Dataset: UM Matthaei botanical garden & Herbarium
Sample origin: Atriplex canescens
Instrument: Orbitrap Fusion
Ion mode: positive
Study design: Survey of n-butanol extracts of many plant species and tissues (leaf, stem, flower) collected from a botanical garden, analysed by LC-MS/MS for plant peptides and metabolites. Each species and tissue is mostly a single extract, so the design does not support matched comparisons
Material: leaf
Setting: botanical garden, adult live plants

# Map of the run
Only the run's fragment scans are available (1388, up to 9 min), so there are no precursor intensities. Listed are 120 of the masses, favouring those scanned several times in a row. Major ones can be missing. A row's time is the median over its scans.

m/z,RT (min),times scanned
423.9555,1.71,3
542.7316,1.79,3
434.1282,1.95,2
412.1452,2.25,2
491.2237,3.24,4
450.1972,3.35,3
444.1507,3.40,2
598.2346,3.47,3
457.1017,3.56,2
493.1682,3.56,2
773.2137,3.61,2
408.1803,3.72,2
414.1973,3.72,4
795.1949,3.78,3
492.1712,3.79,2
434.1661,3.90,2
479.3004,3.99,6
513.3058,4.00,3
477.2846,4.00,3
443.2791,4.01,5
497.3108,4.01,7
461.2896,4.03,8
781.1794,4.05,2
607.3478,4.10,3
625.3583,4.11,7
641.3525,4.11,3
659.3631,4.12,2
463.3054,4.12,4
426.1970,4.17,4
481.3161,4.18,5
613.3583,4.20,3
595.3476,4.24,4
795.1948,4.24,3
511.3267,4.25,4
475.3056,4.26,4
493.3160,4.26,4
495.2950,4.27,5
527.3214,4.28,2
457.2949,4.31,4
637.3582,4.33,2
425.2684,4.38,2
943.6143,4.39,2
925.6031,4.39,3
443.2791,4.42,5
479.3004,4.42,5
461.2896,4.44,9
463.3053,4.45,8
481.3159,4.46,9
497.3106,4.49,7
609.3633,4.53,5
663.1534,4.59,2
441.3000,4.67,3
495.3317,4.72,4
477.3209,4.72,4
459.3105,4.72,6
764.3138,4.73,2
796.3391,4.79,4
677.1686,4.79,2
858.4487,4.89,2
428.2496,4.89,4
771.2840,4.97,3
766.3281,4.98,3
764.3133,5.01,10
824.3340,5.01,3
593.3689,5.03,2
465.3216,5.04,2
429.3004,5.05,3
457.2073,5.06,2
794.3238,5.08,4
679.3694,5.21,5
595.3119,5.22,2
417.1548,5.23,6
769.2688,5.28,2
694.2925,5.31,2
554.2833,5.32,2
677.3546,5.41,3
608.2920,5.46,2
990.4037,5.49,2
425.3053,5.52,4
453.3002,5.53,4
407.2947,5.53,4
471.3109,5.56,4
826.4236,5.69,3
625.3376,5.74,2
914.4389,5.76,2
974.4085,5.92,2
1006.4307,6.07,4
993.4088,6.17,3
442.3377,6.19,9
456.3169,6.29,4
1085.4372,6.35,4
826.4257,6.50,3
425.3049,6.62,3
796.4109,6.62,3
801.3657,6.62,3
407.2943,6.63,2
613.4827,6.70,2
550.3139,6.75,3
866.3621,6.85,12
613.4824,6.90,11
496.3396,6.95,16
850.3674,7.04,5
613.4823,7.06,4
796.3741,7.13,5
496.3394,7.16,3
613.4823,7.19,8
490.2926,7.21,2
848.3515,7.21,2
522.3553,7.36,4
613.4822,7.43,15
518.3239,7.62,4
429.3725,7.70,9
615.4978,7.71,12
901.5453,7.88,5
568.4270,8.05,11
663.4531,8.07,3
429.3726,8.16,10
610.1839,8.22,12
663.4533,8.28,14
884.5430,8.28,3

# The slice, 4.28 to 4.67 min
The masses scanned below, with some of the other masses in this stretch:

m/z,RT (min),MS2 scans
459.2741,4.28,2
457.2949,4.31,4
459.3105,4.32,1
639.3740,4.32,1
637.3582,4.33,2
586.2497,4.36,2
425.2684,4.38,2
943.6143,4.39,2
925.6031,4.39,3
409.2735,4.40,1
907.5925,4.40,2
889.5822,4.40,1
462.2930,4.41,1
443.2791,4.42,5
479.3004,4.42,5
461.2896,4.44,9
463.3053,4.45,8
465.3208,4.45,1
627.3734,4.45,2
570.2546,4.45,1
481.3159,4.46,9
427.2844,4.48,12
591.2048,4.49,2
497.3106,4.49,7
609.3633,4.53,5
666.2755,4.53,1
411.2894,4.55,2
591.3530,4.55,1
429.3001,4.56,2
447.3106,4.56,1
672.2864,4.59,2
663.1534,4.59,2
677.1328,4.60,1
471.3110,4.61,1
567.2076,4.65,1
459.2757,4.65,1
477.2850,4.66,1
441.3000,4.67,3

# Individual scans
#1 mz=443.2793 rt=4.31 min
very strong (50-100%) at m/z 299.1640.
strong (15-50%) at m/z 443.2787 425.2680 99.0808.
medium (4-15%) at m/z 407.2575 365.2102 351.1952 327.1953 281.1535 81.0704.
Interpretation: Composition C27H39O5+; not identified further.
Peaks:
m/z 81.0704 C6H9+
m/z 99.0808 C6H11O+
m/z 281.1535 C19H21O2+
m/z 299.1640 C19H23O3+
m/z 327.1953 C21H27O3+
m/z 365.2102 C24H29O3+
m/z 407.2575 C27H35O3+ (2 H2O lost)
m/z 425.2680 C27H37O4+ (H2O lost)
m/z 443.2787 precursor

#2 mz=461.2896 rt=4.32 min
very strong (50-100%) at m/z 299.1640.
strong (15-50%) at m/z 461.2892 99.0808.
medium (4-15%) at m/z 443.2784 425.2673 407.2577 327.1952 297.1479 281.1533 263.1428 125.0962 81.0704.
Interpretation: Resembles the [M+H-H2O]+ spectrum of Ecdysterone (CC(C)(O)CCC(O)C(C)(O)C1CCC2(O)C3=CC(=O)C4CC(O)C(O)CC4(C)C3CCC12C, m/z 463.3054); the precursor differs by -H2. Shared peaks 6, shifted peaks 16. Ion formula C27H41O6+. Treat the relationship as a lead only.
Peaks:
m/z 81.0704 C6H9+
m/z 99.0808 C6H11O+
m/z 125.0962 C8H13O+
m/z 299.1640 C19H23O3+
m/z 327.1952 C21H27O3+
m/z 407.2577 C27H35O3+ (3 H2O lost)
m/z 425.2673 C27H37O4+ (2 H2O lost)
m/z 443.2784 C27H39O5+ (H2O lost)
m/z 461.2892 precursor

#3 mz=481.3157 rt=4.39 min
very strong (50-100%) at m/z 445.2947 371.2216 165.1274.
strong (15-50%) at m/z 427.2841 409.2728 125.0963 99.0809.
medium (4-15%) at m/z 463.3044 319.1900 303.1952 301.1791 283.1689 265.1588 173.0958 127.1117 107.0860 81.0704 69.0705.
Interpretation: [M+H]+ of C27H44O7, probably Ecdysterone, CC(C)(O)CCC(O)C(C)(O)C1CCC2(O)C3=CC(=O)C4CC(O)C(O)CC4(C)C3CCC12C. Class: Steroids and steroid derivatives.
Peaks:
m/z 69.0705 C5H9+
m/z 81.0704 C6H9+
m/z 99.0809 C6H11O+
m/z 107.0860 C8H11+
m/z 125.0963 C8H13O+
m/z 127.1117 C8H15O+
m/z 165.1274 C11H17O+
m/z 173.0958 C12H13O+
m/z 303.1952 C19H27O3+
m/z 319.1900 C19H27O4+ (*C1CCC2(O)C3=CC(=O)C4CC(O)C(O)CC4(C)C3CCC12C)
m/z 409.2728 C27H37O3+
m/z 427.2841 C27H39O4+ (3 H2O lost)
m/z 445.2947 C27H41O5+ (2 H2O lost)
m/z 463.3044 C27H43O6+ (H2O lost)
Structure candidates for C27H44O7 [M+H]+, most likely first:
Ecdysterone, CC(C)(O)CCC(O)C(C)(O)C1CCC2(O)C3=CC(=O)C4CC(O)C(O)CC4(C)C3CCC12C, p=78%
CC(C)(O)CCC(O)C(C)(O)C1CCC(=O)C23CC(=O)C4CC(O)C(O)CC4(C)C2CCC13C, p=3%
not listed, p=19%

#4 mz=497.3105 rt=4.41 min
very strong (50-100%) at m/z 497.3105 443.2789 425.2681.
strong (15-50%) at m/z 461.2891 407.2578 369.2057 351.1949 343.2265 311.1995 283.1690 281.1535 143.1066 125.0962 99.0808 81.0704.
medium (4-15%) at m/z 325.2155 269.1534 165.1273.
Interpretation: C27H45O8+; most likely C27H44O8 as [M+H]+. No structure assigned.
Peaks:
m/z 81.0704 C6H9+
m/z 99.0808 C6H11O+
m/z 125.0962 C8H13O+
m/z 143.1066 C8H15O2+
m/z 165.1273 C11H17O+
m/z 269.1534 C18H21O2+
m/z 407.2578 C27H35O3+
m/z 425.2681 C27H37O4+
m/z 443.2789 C27H39O5+ (3 H2O lost)
m/z 461.2891 C27H41O6+ (2 H2O lost)
m/z 497.3105 precursor
Structure candidates for C27H44O8 [M+H]+, most likely first:
Turkesterone, CC(C)(O)CCC(O)C(C)(O)C1CCC2(O)C3=CC(=O)C4CC(O)C(O)CC4(C)C3C(O)CC12C, p=10%
CC(C)(O)CCC(O)C(C)(O)C1CCC2(O)C3=CC(=O)C4(O)CC(O)C(O)CC4(C)C3CCC12C, p=6%
not listed, p=84%

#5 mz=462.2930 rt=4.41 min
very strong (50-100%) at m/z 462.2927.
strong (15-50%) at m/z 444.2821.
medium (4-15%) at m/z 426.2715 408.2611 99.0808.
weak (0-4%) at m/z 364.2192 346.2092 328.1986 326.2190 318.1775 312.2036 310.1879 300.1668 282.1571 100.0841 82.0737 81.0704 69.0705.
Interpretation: Composition C27H41O6+; not identified further. The selected precursor is its M+1 isotope peak.

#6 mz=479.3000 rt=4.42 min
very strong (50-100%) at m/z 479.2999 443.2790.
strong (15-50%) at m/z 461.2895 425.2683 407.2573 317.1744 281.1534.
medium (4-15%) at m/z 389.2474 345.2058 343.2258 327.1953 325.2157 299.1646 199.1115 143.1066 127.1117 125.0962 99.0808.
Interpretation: Elutes with scan 4, and the two masses fit one molecule, C27H44O8, as [M+H]+ there and [M+H-H2O]+ here. The ion is then C27H43O7+.
Peaks:
m/z 99.0808 C6H11O+
m/z 125.0962 C8H13O+
m/z 127.1117 C8H15O+
m/z 143.1066 C8H15O2+
m/z 317.1744 C19H25O4+
m/z 345.2058 C21H29O4+
m/z 389.2474 C27H33O2+
m/z 407.2573 C27H35O3+
m/z 425.2683 C27H37O4+ (3 H2O lost)
m/z 443.2790 C27H39O5+ (2 H2O lost)
m/z 461.2895 C27H41O6+ (H2O lost)
m/z 479.2999 precursor

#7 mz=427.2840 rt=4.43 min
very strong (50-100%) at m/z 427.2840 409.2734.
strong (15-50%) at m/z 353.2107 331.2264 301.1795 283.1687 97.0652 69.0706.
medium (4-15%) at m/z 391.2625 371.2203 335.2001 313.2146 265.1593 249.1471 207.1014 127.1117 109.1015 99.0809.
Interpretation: Level 3: related to the [M+H-2H2O]+ ion of Ecdysterone, CC(C)(O)CCC(O)C(C)(O)C1CCC2(O)C3=C(CCC12C)C1(C)CC(O)C(O)CC1C(=O)C3, with -H2O (-18.0106 Da). 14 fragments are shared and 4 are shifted. Ion formula C27H39O4+. The formula is firmer than the structure.
Peaks:
m/z 69.0706 C5H9+
m/z 97.0652 C6H9O+
m/z 99.0809 C6H11O+
m/z 265.1593 C19H21O+
m/z 283.1687 C19H23O2+
m/z 301.1795 C19H25O3+
m/z 331.2264 C21H31O3+ (C6H8O lost)
m/z 353.2107 C23H29O3+ (C4H10O lost)
m/z 371.2203 C23H31O4+ (C4H8 lost)
m/z 391.2625 C27H35O2+ (2 H2O lost)
m/z 409.2734 C27H37O3+ (H2O lost)
m/z 427.2840 precursor

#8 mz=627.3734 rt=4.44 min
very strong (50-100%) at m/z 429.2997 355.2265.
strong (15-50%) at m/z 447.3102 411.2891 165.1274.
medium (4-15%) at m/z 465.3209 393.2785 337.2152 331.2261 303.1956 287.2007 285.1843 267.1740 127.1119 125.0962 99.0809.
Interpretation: Tentatively CC(C)(CCC(O)C(C)(O)C1CCC2(O)C3=CC(=O)C4CC(O)CCC4(C)C3CCC12C)OC1OC(CO)C(O)C(O)C1O or a related isomer (C33H54O11, [M+H]+).
Peaks:
m/z 99.0809 C6H11O+
m/z 125.0962 C8H13O+
m/z 127.1119 C8H15O+
m/z 165.1274 C11H17O+
m/z 267.1740 C19H23O+
m/z 285.1843 C19H25O2+
m/z 287.2007 C19H27O2+
m/z 303.1956 C19H27O3+
m/z 331.2261 C21H31O3+
m/z 337.2152 C23H29O2+
m/z 429.2997 C27H41O4+
m/z 447.3102 C27H43O5+
m/z 465.3209 C27H45O6+

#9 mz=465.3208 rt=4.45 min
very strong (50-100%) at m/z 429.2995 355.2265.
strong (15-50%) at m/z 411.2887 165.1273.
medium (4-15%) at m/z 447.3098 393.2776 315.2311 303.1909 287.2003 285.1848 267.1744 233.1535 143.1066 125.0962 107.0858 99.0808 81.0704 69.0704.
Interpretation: Level 3: related to the [M+H]+ ion of Ecdysterone, CC(C)(O)CCC(O)C(C)(O)C1CCC2(O)C3=C(CCC12C)C1(C)CC(O)C(O)CC1C(=O)C3, with -O (-15.9949 Da). (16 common, 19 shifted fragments) Likely C27H44O6, observed as [M+H]+. Reads as one oxygen fewer (a deoxy form).
Peaks:
m/z 69.0704 C5H9+
m/z 81.0704 C6H9+
m/z 99.0808 C6H11O+
m/z 107.0858 C8H11+
m/z 125.0962 C8H13O+
m/z 143.1066 C8H15O2+
m/z 165.1273 C11H17O+
m/z 233.1535 C15H21O2+
m/z 287.2003 C19H27O2+
m/z 315.2311 C21H31O2+
m/z 393.2776 C27H37O2+
m/z 411.2887 C27H39O3+ (3 H2O lost)
m/z 429.2995 C27H41O4+ (2 H2O lost)
m/z 447.3098 C27H43O5+ (H2O lost)

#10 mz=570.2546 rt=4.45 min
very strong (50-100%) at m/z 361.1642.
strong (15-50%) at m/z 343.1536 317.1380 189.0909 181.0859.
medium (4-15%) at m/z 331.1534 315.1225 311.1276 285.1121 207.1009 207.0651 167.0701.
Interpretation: Tentatively COc1cc(C2Oc3c(OC)cc(CCCO)cc3C2COC2OC(CO)C(O)C(O)C2O)cc(OC)c1O or a related isomer (C27H36O12, [M+NH4]+). Class: 2-arylbenzofuran flavonoids.
Peaks:
m/z 167.0701 C9H11O3+
m/z 181.0859 C10H13O3+
m/z 189.0909 C12H13O2+
m/z 207.0651 C11H11O4+
m/z 207.1009 C12H15O3+
m/z 285.1121 C17H17O4+
m/z 311.1276 C19H19O4+
m/z 315.1225 C18H19O5+
m/z 317.1380 C18H21O5+
m/z 331.1534 C19H23O5+
m/z 343.1536 C20H23O5+
m/z 361.1642 C20H25O6+

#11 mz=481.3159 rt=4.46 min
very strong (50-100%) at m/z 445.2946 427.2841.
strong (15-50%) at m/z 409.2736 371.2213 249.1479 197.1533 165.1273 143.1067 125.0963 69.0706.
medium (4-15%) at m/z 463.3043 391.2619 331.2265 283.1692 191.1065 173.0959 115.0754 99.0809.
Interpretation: [M+H]+ of C27H44O7, probably Ecdysterone, CC(C)(O)CCC(O)C(C)(O)C1CCC2(O)C3=CC(=O)C4CC(O)C(O)CC4(C)C3CCC12C. Class: Steroids and steroid derivatives.
Peaks:
m/z 69.0706 C5H9+
m/z 99.0809 C6H11O+
m/z 115.0754 C6H11O2+
m/z 125.0963 C8H13O+
m/z 143.1067 C8H15O2+
m/z 165.1273 C11H17O+
m/z 173.0959 C12H13O+
m/z 191.1065 C12H15O2+
m/z 197.1533 C12H21O2+
m/z 249.1479 C15H21O3+
m/z 331.2265 C21H31O3+
m/z 391.2619 C27H35O2+
m/z 409.2736 C27H37O3+
m/z 427.2841 C27H39O4+ (3 H2O lost)
m/z 445.2946 C27H41O5+ (2 H2O lost)
m/z 463.3043 C27H43O6+ (H2O lost)
Structure candidates for C27H44O7 [M+H]+, most likely first:
Ecdysterone, CC(C)(O)CCC(O)C(C)(O)C1CCC2(O)C3=CC(=O)C4CC(O)C(O)CC4(C)C3CCC12C, p=76%
CC(C)(O)CCC(O)C(C)(O)C1CCC(=O)C23CC(=O)C4CC(O)C(O)CC4(C)C2CCC13C, p=3%
not listed, p=21%

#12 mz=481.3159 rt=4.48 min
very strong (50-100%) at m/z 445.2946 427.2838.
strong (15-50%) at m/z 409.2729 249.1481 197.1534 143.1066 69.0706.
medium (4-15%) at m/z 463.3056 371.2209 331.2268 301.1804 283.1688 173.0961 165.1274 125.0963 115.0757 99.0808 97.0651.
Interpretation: [M+H]+ of C27H44O7, probably Ecdysterone, CC(C)(O)CCC(O)C(C)(O)C1CCC2(O)C3=CC(=O)C4CC(O)C(O)CC4(C)C3CCC12C.
Peaks:
m/z 69.0706 C5H9+
m/z 97.0651 C6H9O+
m/z 99.0808 C6H11O+
m/z 115.0757 C6H11O2+
m/z 125.0963 C8H13O+
m/z 143.1066 C8H15O2+
m/z 165.1274 C11H17O+
m/z 173.0961 C12H13O+
m/z 197.1534 C12H21O2+
m/z 249.1481 C15H21O3+
m/z 331.2268 C21H31O3+
m/z 409.2729 C27H37O3+
m/z 427.2838 C27H39O4+ (3 H2O lost)
m/z 445.2946 C27H41O5+ (2 H2O lost)
m/z 463.3056 C27H43O6+ (H2O lost)
Structure candidates for C27H44O7 [M+H]+, most likely first:
Ecdysterone, CC(C)(O)CCC(O)C(C)(O)C1CCC2(O)C3=CC(=O)C4CC(O)C(O)CC4(C)C3CCC12C, p=75%
CC(C)(O)CCC(O)C(C)(O)C1CCC(=O)C23CC(=O)C4CC(O)C(O)CC4(C)C2CCC13C, p=3%
not listed, p=22%

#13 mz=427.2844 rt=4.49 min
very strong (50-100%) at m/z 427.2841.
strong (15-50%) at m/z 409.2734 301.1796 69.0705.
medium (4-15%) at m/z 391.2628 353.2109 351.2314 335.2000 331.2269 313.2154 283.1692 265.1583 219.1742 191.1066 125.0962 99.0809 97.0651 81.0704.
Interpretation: Composition C27H39O4+; not identified further. May be an in-source fragment.
Peaks:
m/z 69.0705 C5H9+
m/z 81.0704 C6H9+
m/z 97.0651 C6H9O+
m/z 99.0809 C6H11O+
m/z 125.0962 C8H13O+
m/z 191.1066 C12H15O2+
m/z 219.1742 C15H23O+
m/z 265.1583 C19H21O+
m/z 283.1692 C19H23O2+
m/z 301.1796 C19H25O3+
m/z 313.2154 C21H29O2+
m/z 331.2269 C21H31O3+ (C6H8O lost)
m/z 351.2314 C24H31O2+ (C3H8O2 lost)
m/z 353.2109 C23H29O3+ (C4H10O lost)
m/z 391.2628 C27H35O2+ (2 H2O lost)
m/z 409.2734 C27H37O3+ (H2O lost)
m/z 427.2841 precursor

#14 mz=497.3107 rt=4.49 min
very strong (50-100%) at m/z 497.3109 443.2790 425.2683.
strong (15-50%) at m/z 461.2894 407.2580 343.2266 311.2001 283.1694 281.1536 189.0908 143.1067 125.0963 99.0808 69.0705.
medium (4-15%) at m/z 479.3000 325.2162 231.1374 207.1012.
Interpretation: C27H45O8+; most likely C27H44O8 as [M+H]+. No structure assigned. Class: Steroids and steroid derivatives.
Peaks:
m/z 69.0705 C5H9+
m/z 99.0808 C6H11O+
m/z 125.0963 C8H13O+
m/z 143.1067 C8H15O2+
m/z 189.0908 C12H13O2+
m/z 207.1012 C12H15O3+
m/z 231.1374 C15H19O2+
m/z 407.2580 C27H35O3+
m/z 425.2683 C27H37O4+
m/z 443.2790 C27H39O5+ (3 H2O lost)
m/z 461.2894 C27H41O6+ (2 H2O lost)
m/z 479.3000 C27H43O7+ (H2O lost)
m/z 497.3109 precursor
Structure candidates for C27H44O8 [M+H]+, most likely first:
Turkesterone, CC(C)(O)CCC(O)C(C)(O)C1CCC2(O)C3=CC(=O)C4CC(O)C(O)CC4(C)C3C(O)CC12C, p=10%
CC(C)(O)CCC(O)C(C)(O)C1CCC2(O)C3=CC(=O)C4(O)CC(O)C(O)CC4(C)C3CCC12C, p=6%
not listed, p=84%

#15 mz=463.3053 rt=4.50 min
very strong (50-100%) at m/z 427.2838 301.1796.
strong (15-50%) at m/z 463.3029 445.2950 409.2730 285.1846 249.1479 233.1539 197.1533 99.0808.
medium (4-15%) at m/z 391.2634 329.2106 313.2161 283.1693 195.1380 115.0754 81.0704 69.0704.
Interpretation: Comes out with scan 3, and the two masses fit one molecule, C27H44O7, as [M+H]+ there and [M+H-H2O]+ here. That would make the ion C27H43O6+.
Peaks:
m/z 69.0704 C5H9+
m/z 81.0704 C6H9+
m/z 99.0808 C6H11O+
m/z 115.0754 C6H11O2+
m/z 195.1380 C12H19O2+
m/z 197.1533 C12H21O2+
m/z 233.1539 C15H21O2+
m/z 249.1479 C15H21O3+
m/z 285.1846 C19H25O2+
m/z 301.1796 C19H25O3+
m/z 313.2161 C21H29O2+
m/z 329.2106 C21H29O3+
m/z 391.2634 C27H35O2+
m/z 409.2730 C27H37O3+ (3 H2O lost)
m/z 427.2838 C27H39O4+ (2 H2O lost)
m/z 445.2950 C27H41O5+ (H2O lost)
m/z 463.3029 precursor

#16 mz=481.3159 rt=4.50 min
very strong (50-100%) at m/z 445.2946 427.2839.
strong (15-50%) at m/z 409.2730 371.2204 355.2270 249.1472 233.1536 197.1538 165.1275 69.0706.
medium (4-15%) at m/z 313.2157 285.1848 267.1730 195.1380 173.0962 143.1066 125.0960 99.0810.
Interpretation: C27H45O7+; most likely C27H44O7 as [M+H]+. No structure assigned. Class: Steroids and steroid derivatives.
Peaks:
m/z 69.0706 C5H9+
m/z 99.0810 C6H11O+
m/z 125.0960 C8H13O+
m/z 143.1066 C8H15O2+
m/z 165.1275 C11H17O+
m/z 173.0962 C12H13O+
m/z 195.1380 C12H19O2+
m/z 197.1538 C12H21O2+
m/z 233.1536 C15H21O2+
m/z 409.2730 C27H37O3+
m/z 427.2839 C27H39O4+ (3 H2O lost)
m/z 445.2946 C27H41O5+ (2 H2O lost)
Structure candidates for C27H44O7 [M+H]+, most likely first:
Ecdysterone, CC(C)(O)CCC(O)C(C)(O)C1CCC2(O)C3=CC(=O)C4CC(O)C(O)CC4(C)C3CCC12C, p=8%
25S-Inokosterone, CC(CO)CCC(O)C(C)(O)C1CCC2(O)C3=CC(=O)C4CC(O)C(O)CC4(C)C3CCC12C, p=3%
not listed, p=89%

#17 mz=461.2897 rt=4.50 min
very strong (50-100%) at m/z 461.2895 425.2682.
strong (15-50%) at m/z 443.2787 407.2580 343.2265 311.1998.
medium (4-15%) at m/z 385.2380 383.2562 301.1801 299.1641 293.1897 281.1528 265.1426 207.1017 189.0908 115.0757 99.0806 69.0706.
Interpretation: Appears at about the same time as scan 4, and the two masses fit one molecule, C27H44O8, as [M+H]+ there and [M+H-2H2O]+ here. The ion is then C27H41O6+.
Peaks:
m/z 69.0706 C5H9+
m/z 99.0806 C6H11O+
m/z 115.0757 C6H11O2+
m/z 189.0908 C12H13O2+
m/z 207.1017 C12H15O3+
m/z 265.1426 C15H21O4+
m/z 299.1641 C19H23O3+
m/z 301.1801 C19H25O3+
m/z 311.1998 C21H27O2+
m/z 343.2265 C22H31O3+
m/z 385.2380 C24H33O4+ (C3H8O2 lost)
m/z 407.2580 C27H35O3+ (3 H2O lost)
m/z 425.2682 C27H37O4+ (2 H2O lost)
m/z 443.2787 C27H39O5+ (H2O lost)
m/z 461.2895 precursor

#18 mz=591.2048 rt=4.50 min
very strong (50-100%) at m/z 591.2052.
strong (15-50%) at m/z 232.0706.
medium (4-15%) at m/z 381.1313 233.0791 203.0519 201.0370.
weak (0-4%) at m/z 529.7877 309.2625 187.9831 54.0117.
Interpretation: C27H36NaO13+; most likely C27H36O13 as [M+Na]+. No structure assigned.
Peaks:
m/z 201.0370 C6H10NaO6+
m/z 203.0519 C6H12NaO6+
m/z 232.0706 C11H13NaO4+•
m/z 233.0791 C11H14NaO4+
m/z 381.1313 C20H22NaO6+
m/z 591.2052 precursor
Structure candidates for C27H36O13 [M+Na]+, most likely first:
Guaiacylglycerol beta-sinapyl ether 7-O-glucoside, COc1cc(C(OC2OC(CO)C(O)C(O)C2O)C(CO)Oc2c(OC)cc(C=CCO)cc2OC)ccc1O, p=46%
COc1cc(C=CCO)ccc1OC(CO)C(OC1OC(CO)C(O)C(O)C1O)c1cc(OC)c(O)c(OC)c1, p=13%
Citrusin B, COc1cc(C(O)C(CO)Oc2c(OC)cc(C=CCO)cc2OC)ccc1OC1OC(CO)C(O)C(O)C1O, p=6%
not listed, p=35%

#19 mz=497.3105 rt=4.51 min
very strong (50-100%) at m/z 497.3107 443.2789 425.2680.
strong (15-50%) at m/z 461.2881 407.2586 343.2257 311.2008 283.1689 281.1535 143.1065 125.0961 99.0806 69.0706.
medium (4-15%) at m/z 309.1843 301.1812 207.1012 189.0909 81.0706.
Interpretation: C27H45O8+; most likely C27H44O8 as [M+H]+. No structure assigned.
Peaks:
m/z 69.0706 C5H9+
m/z 81.0706 C6H9+
m/z 99.0806 C6H11O+
m/z 125.0961 C8H13O+
m/z 143.1065 C8H15O2+
m/z 189.0909 C12H13O2+
m/z 207.1012 C12H15O3+
m/z 407.2586 C27H35O3+
m/z 425.2680 C27H37O4+
m/z 443.2789 C27H39O5+ (3 H2O lost)
m/z 461.2881 C27H41O6+ (2 H2O lost)
m/z 497.3107 precursor
Structure candidates for C27H44O8 [M+H]+, most likely first:
Turkesterone, CC(C)(O)CCC(O)C(C)(O)C1CCC2(O)C3=CC(=O)C4CC(O)C(O)CC4(C)C3C(O)CC12C, p=10%
CC(C)(O)CCC(O)C(C)(O)C1CCC2(O)C3=CC(=O)C4(O)CC(O)C(O)CC4(C)C3CCC12C, p=6%
not listed, p=84%

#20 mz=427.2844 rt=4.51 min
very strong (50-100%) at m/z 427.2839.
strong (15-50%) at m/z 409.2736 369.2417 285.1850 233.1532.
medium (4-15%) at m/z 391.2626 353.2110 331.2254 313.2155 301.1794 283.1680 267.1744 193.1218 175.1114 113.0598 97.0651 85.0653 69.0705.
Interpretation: Composition C27H39O4+; not identified further. May be an in-source fragment.
Peaks:
m/z 69.0705 C5H9+
m/z 85.0653 C5H9O+
m/z 97.0651 C6H9O+
m/z 113.0598 C6H9O2+
m/z 175.1114 C12H15O+
m/z 193.1218 C12H17O2+
m/z 233.1532 C15H21O2+
m/z 267.1744 C19H23O+
m/z 285.1850 C19H25O2+
m/z 301.1794 C19H25O3+
m/z 313.2155 C21H29O2+
m/z 331.2254 C21H31O3+ (C6H8O lost)
m/z 353.2110 C23H29O3+ (C4H10O lost)
m/z 369.2417 C24H33O3+ (C3H6O lost)
m/z 391.2626 C27H35O2+ (2 H2O lost)
m/z 409.2736 C27H37O3+ (H2O lost)
m/z 427.2839 precursor

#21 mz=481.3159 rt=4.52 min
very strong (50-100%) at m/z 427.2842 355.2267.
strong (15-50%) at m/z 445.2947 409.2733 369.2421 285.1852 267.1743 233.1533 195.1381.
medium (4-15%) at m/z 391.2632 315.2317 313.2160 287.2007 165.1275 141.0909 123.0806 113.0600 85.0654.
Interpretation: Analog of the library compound (CC(O)(CO)CCC(O)C(C)(O)C1CCC2(O)C3=CC(=O)C4CC(O)C(O)CC4(C)C3CCC12C); mass difference -15.9949, -O. (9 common, 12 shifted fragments) So [M+H]+ of C27H44O7. The formula is firmer than the structure.
Peaks:
m/z 85.0654 C5H9O+
m/z 123.0806 C8H11O+
m/z 195.1381 C12H19O2+
m/z 233.1533 C15H21O2+
m/z 287.2007 C19H27O2+
m/z 369.2421 C24H33O3+
m/z 391.2632 C27H35O2+
m/z 409.2733 C27H37O3+
m/z 427.2842 C27H39O4+ (3 H2O lost)
m/z 445.2947 C27H41O5+ (2 H2O lost)

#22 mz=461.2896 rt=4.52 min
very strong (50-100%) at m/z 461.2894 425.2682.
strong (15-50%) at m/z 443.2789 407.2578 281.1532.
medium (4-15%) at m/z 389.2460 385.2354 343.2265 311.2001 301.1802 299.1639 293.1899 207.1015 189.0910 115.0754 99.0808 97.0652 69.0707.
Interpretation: Elutes with scan 4, and the two masses fit one molecule, C27H44O8, as [M+H]+ there and [M+H-2H2O]+ here. That would make the ion C27H41O6+.
Peaks:
m/z 69.0707 C5H9+
m/z 97.0652 C6H9O+
m/z 99.0808 C6H11O+
m/z 115.0754 C6H11O2+
m/z 189.0910 C12H13O2+
m/z 207.1015 C12H15O3+
m/z 299.1639 C19H23O3+
m/z 301.1802 C19H25O3+
m/z 311.2001 C21H27O2+
m/z 343.2265 C22H31O3+
m/z 389.2460 C27H33O2+
m/z 407.2578 C27H35O3+ (3 H2O lost)
m/z 425.2682 C27H37O4+ (2 H2O lost)
m/z 443.2789 C27H39O5+ (H2O lost)
m/z 461.2894 precursor

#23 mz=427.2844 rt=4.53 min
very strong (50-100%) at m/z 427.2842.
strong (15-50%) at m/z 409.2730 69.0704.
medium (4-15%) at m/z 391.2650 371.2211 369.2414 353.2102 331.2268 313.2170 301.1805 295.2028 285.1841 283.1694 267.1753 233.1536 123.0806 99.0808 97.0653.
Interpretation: Composition C27H39O4+; not identified further. May be an in-source fragment.
Peaks:
m/z 69.0704 C5H9+
m/z 97.0653 C6H9O+
m/z 99.0808 C6H11O+
m/z 123.0806 C8H11O+
m/z 233.1536 C15H21O2+
m/z 267.1753 C19H23O+
m/z 283.1694 C19H23O2+
m/z 285.1841 C19H25O2+
m/z 301.1805 C19H25O3+
m/z 313.2170 C21H29O2+
m/z 331.2268 C21H31O3+ (C6H8O lost)
m/z 353.2102 C23H29O3+ (C4H10O lost)
m/z 369.2414 C24H33O3+ (C3H6O lost)
m/z 371.2211 C23H31O4+ (C4H8 lost)
m/z 391.2650 C27H35O2+ (2 H2O lost)
m/z 409.2730 C27H37O3+ (H2O lost)
m/z 427.2842 precursor

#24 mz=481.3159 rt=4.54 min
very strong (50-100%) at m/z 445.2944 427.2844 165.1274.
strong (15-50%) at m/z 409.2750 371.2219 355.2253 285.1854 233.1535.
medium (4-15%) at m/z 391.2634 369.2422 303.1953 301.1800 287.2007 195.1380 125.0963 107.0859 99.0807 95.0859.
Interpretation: Level 3: C27H44O7 | [M+H]+ | Ecdysterone or isomer | CC12CCC3C(=CC(=O)C4CC(O)C(O)CC43C)C1(O)CCC2C(C)(O)C(O)CCC(C)(C)O Could also be CC(C)(O)CCC(O)C(C)(O)C1CCC2(O)C3=C(CCC12C)C1(C)CC(O)C(O)CC1C(=O)C3.
Peaks:
m/z 99.0807 C6H11O+
m/z 107.0859 C8H11+
m/z 125.0963 C8H13O+
m/z 165.1274 C11H17O+
m/z 303.1953 C19H27O3+
m/z 391.2634 C27H35O2+
m/z 409.2750 C27H37O3+
m/z 427.2844 C27H39O4+ (3 H2O lost)
m/z 445.2944 C27H41O5+ (2 H2O lost)

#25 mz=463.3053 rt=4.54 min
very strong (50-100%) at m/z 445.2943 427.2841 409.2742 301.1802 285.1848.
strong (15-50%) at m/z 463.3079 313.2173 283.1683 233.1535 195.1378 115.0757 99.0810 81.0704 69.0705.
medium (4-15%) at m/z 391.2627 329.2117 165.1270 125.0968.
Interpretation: Comes out with scan 3, and together they fit one molecule, C27H44O7, as [M+H]+ there and [M+H-H2O]+ here. So this ion is probably C27H43O6+.
Peaks:
m/z 69.0705 C5H9+
m/z 81.0704 C6H9+
m/z 99.0810 C6H11O+
m/z 115.0757 C6H11O2+
m/z 125.0968 C8H13O+
m/z 165.1270 C11H17O+
m/z 195.1378 C12H19O2+
m/z 233.1535 C15H21O2+
m/z 285.1848 C19H25O2+
m/z 301.1802 C19H25O3+
m/z 313.2173 C21H29O2+
m/z 329.2117 C21H29O3+
m/z 391.2627 C27H35O2+
m/z 409.2742 C27H37O3+ (3 H2O lost)
m/z 427.2841 C27H39O4+ (2 H2O lost)
m/z 445.2943 C27H41O5+ (H2O lost)
m/z 463.3079 precursor

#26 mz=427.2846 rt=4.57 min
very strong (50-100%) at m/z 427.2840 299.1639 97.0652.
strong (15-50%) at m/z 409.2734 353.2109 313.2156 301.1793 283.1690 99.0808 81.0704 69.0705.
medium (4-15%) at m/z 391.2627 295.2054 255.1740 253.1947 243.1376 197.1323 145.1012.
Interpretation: Composition C27H39O4+; not identified further.
Peaks:
m/z 69.0705 C5H9+
m/z 81.0704 C6H9+
m/z 97.0652 C6H9O+
m/z 99.0808 C6H11O+
m/z 145.1012 C11H13+
m/z 197.1323 C15H17+
m/z 243.1376 C16H19O2+
m/z 253.1947 C19H25+
m/z 255.1740 C18H23O+
m/z 283.1690 C19H23O2+
m/z 295.2054 C21H27O+
m/z 299.1639 C19H23O3+
m/z 301.1793 C19H25O3+
m/z 313.2156 C21H29O2+
m/z 353.2109 C23H29O3+ (C4H10O lost)
m/z 391.2627 C27H35O2+ (2 H2O lost)
m/z 409.2734 C27H37O3+ (H2O lost)
m/z 427.2840 precursor

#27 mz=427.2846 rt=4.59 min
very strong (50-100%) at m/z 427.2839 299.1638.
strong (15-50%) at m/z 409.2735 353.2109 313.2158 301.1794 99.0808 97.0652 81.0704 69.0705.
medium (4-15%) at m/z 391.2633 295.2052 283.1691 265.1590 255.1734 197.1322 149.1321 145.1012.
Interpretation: Composition C27H39O4+; not identified further. Class: Steroids and steroid derivatives.
Peaks:
m/z 69.0705 C5H9+
m/z 81.0704 C6H9+
m/z 97.0652 C6H9O+
m/z 99.0808 C6H11O+
m/z 145.1012 C11H13+
m/z 149.1321 C11H17+
m/z 197.1322 C15H17+
m/z 255.1734 C18H23O+
m/z 265.1590 C19H21O+
m/z 283.1691 C19H23O2+
m/z 295.2052 C21H27O+
m/z 299.1638 C19H23O3+
m/z 301.1794 C19H25O3+
m/z 313.2158 C21H29O2+
m/z 353.2109 C23H29O3+ (C4H10O lost)
m/z 391.2633 C27H35O2+ (2 H2O lost)
m/z 409.2735 C27H37O3+ (H2O lost)
m/z 427.2839 precursor

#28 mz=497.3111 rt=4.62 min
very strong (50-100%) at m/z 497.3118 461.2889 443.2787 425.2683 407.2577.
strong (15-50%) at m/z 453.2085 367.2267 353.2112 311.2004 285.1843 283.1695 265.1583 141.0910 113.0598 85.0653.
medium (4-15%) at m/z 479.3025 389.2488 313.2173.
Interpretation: C27H45O8+; most likely C27H44O8 as [M+H]+. No structure assigned.
Peaks:
m/z 85.0653 C5H9O+
m/z 113.0598 C6H9O2+
m/z 141.0910 C8H13O2+
m/z 265.1583 C19H21O+
m/z 367.2267 C24H31O3+
m/z 407.2577 C27H35O3+
m/z 425.2683 C27H37O4+
m/z 443.2787 C27H39O5+ (3 H2O lost)
m/z 461.2889 C27H41O6+ (2 H2O lost)
m/z 479.3025 C27H43O7+ (H2O lost)
m/z 497.3118 precursor

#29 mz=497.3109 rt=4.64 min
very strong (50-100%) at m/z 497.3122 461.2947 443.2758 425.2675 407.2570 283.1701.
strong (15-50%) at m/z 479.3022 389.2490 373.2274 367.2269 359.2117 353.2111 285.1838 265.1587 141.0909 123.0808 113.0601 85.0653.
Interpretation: C27H45O8+; most likely C27H44O8 as [M+H]+. No structure assigned.
Peaks:
m/z 85.0653 C5H9O+
m/z 113.0601 C6H9O2+
m/z 123.0808 C8H11O+
m/z 141.0909 C8H13O2+
m/z 265.1587 C19H21O+
m/z 367.2269 C24H31O3+
m/z 407.2570 C27H35O3+
m/z 425.2675 C27H37O4+
m/z 479.3022 C27H43O7+ (H2O lost)
m/z 497.3122 precursor

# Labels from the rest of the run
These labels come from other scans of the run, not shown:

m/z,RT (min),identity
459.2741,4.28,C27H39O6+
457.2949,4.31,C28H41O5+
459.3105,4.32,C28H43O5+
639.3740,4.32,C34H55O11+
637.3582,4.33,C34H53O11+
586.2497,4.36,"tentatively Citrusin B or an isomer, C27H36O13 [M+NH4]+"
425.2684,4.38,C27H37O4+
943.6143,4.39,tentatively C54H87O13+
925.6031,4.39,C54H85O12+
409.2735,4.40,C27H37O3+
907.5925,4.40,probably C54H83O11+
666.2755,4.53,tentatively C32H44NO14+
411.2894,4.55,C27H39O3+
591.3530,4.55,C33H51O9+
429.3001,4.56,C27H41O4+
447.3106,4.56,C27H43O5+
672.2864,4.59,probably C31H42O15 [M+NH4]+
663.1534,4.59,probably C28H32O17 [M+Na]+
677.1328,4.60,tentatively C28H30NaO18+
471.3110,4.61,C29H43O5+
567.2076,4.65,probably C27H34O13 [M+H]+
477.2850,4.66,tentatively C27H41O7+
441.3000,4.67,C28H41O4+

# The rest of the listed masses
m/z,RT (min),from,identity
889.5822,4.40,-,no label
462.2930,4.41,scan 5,perhaps an isotope peak of C27H41O6+
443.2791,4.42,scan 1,C27H39O5+
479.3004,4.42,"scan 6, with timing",probably [M+H-H2O]+ of the molecule that gives 497.3106 (C27H44O8)
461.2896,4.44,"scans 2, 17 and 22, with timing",probably [M+H-2H2O]+ of the molecule that gives 497.3106 (C27H44O8)
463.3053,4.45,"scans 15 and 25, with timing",probably [M+H-H2O]+ of the molecule that gives 481.3159 (likely Ecdysterone)
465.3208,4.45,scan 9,probably C27H44O6 [M+H]+
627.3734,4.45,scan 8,"tentatively CC(C)(CCC(O)C(C)(O)C1CCC2(O)C3=CC(=O)C4CC(O)CCC4(C)C3CCC12C)OC1OC(CO)C(O)C(O)C1O or an isomer, C33H54O11 [M+H]+"
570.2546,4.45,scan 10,"tentatively COc1cc(C2Oc3c(OC)cc(CCCO)cc3C2COC2OC(CO)C(O)C(O)C2O)cc(OC)c1O or an isomer, C27H36O12 [M+NH4]+"
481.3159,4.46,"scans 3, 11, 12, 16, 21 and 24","likely Ecdysterone, C27H44O7 [M+H]+"
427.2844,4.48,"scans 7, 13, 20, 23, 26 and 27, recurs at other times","C27H39O4+ (perhaps background, or a peak's tail)"
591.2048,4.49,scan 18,probably C27H36O13 [M+Na]+
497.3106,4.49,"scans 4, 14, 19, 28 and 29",probably C27H44O8 [M+H]+
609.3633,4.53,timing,probably [M+H-H2O]+ of the molecule that gives 627.3734 (C33H54O11)
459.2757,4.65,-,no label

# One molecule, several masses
- At 4.45 min, 2 masses probably come from one molecule, tentatively CC(C)(CCC(O)C(C)(O)C1CCC2(O)C3=CC(=O)C4CC(O)CCC4(C)C3CCC12C)OC1OC(CO)C(O)C(O)C1O or an isomer (C33H54O11): 627.3734 [M+H]+ and 609.3633 [M+H-H2O]+.
- At 4.46 min, 2 masses probably come from one molecule, likely Ecdysterone (C27H44O7): 481.3159 [M+H]+ and 463.3053 [M+H-H2O]+.
- At 4.49 min, 3 masses probably come from one molecule, C27H44O8: 497.3106 [M+H]+, 479.3004 [M+H-H2O]+ and 461.2896 [M+H-2H2O]+.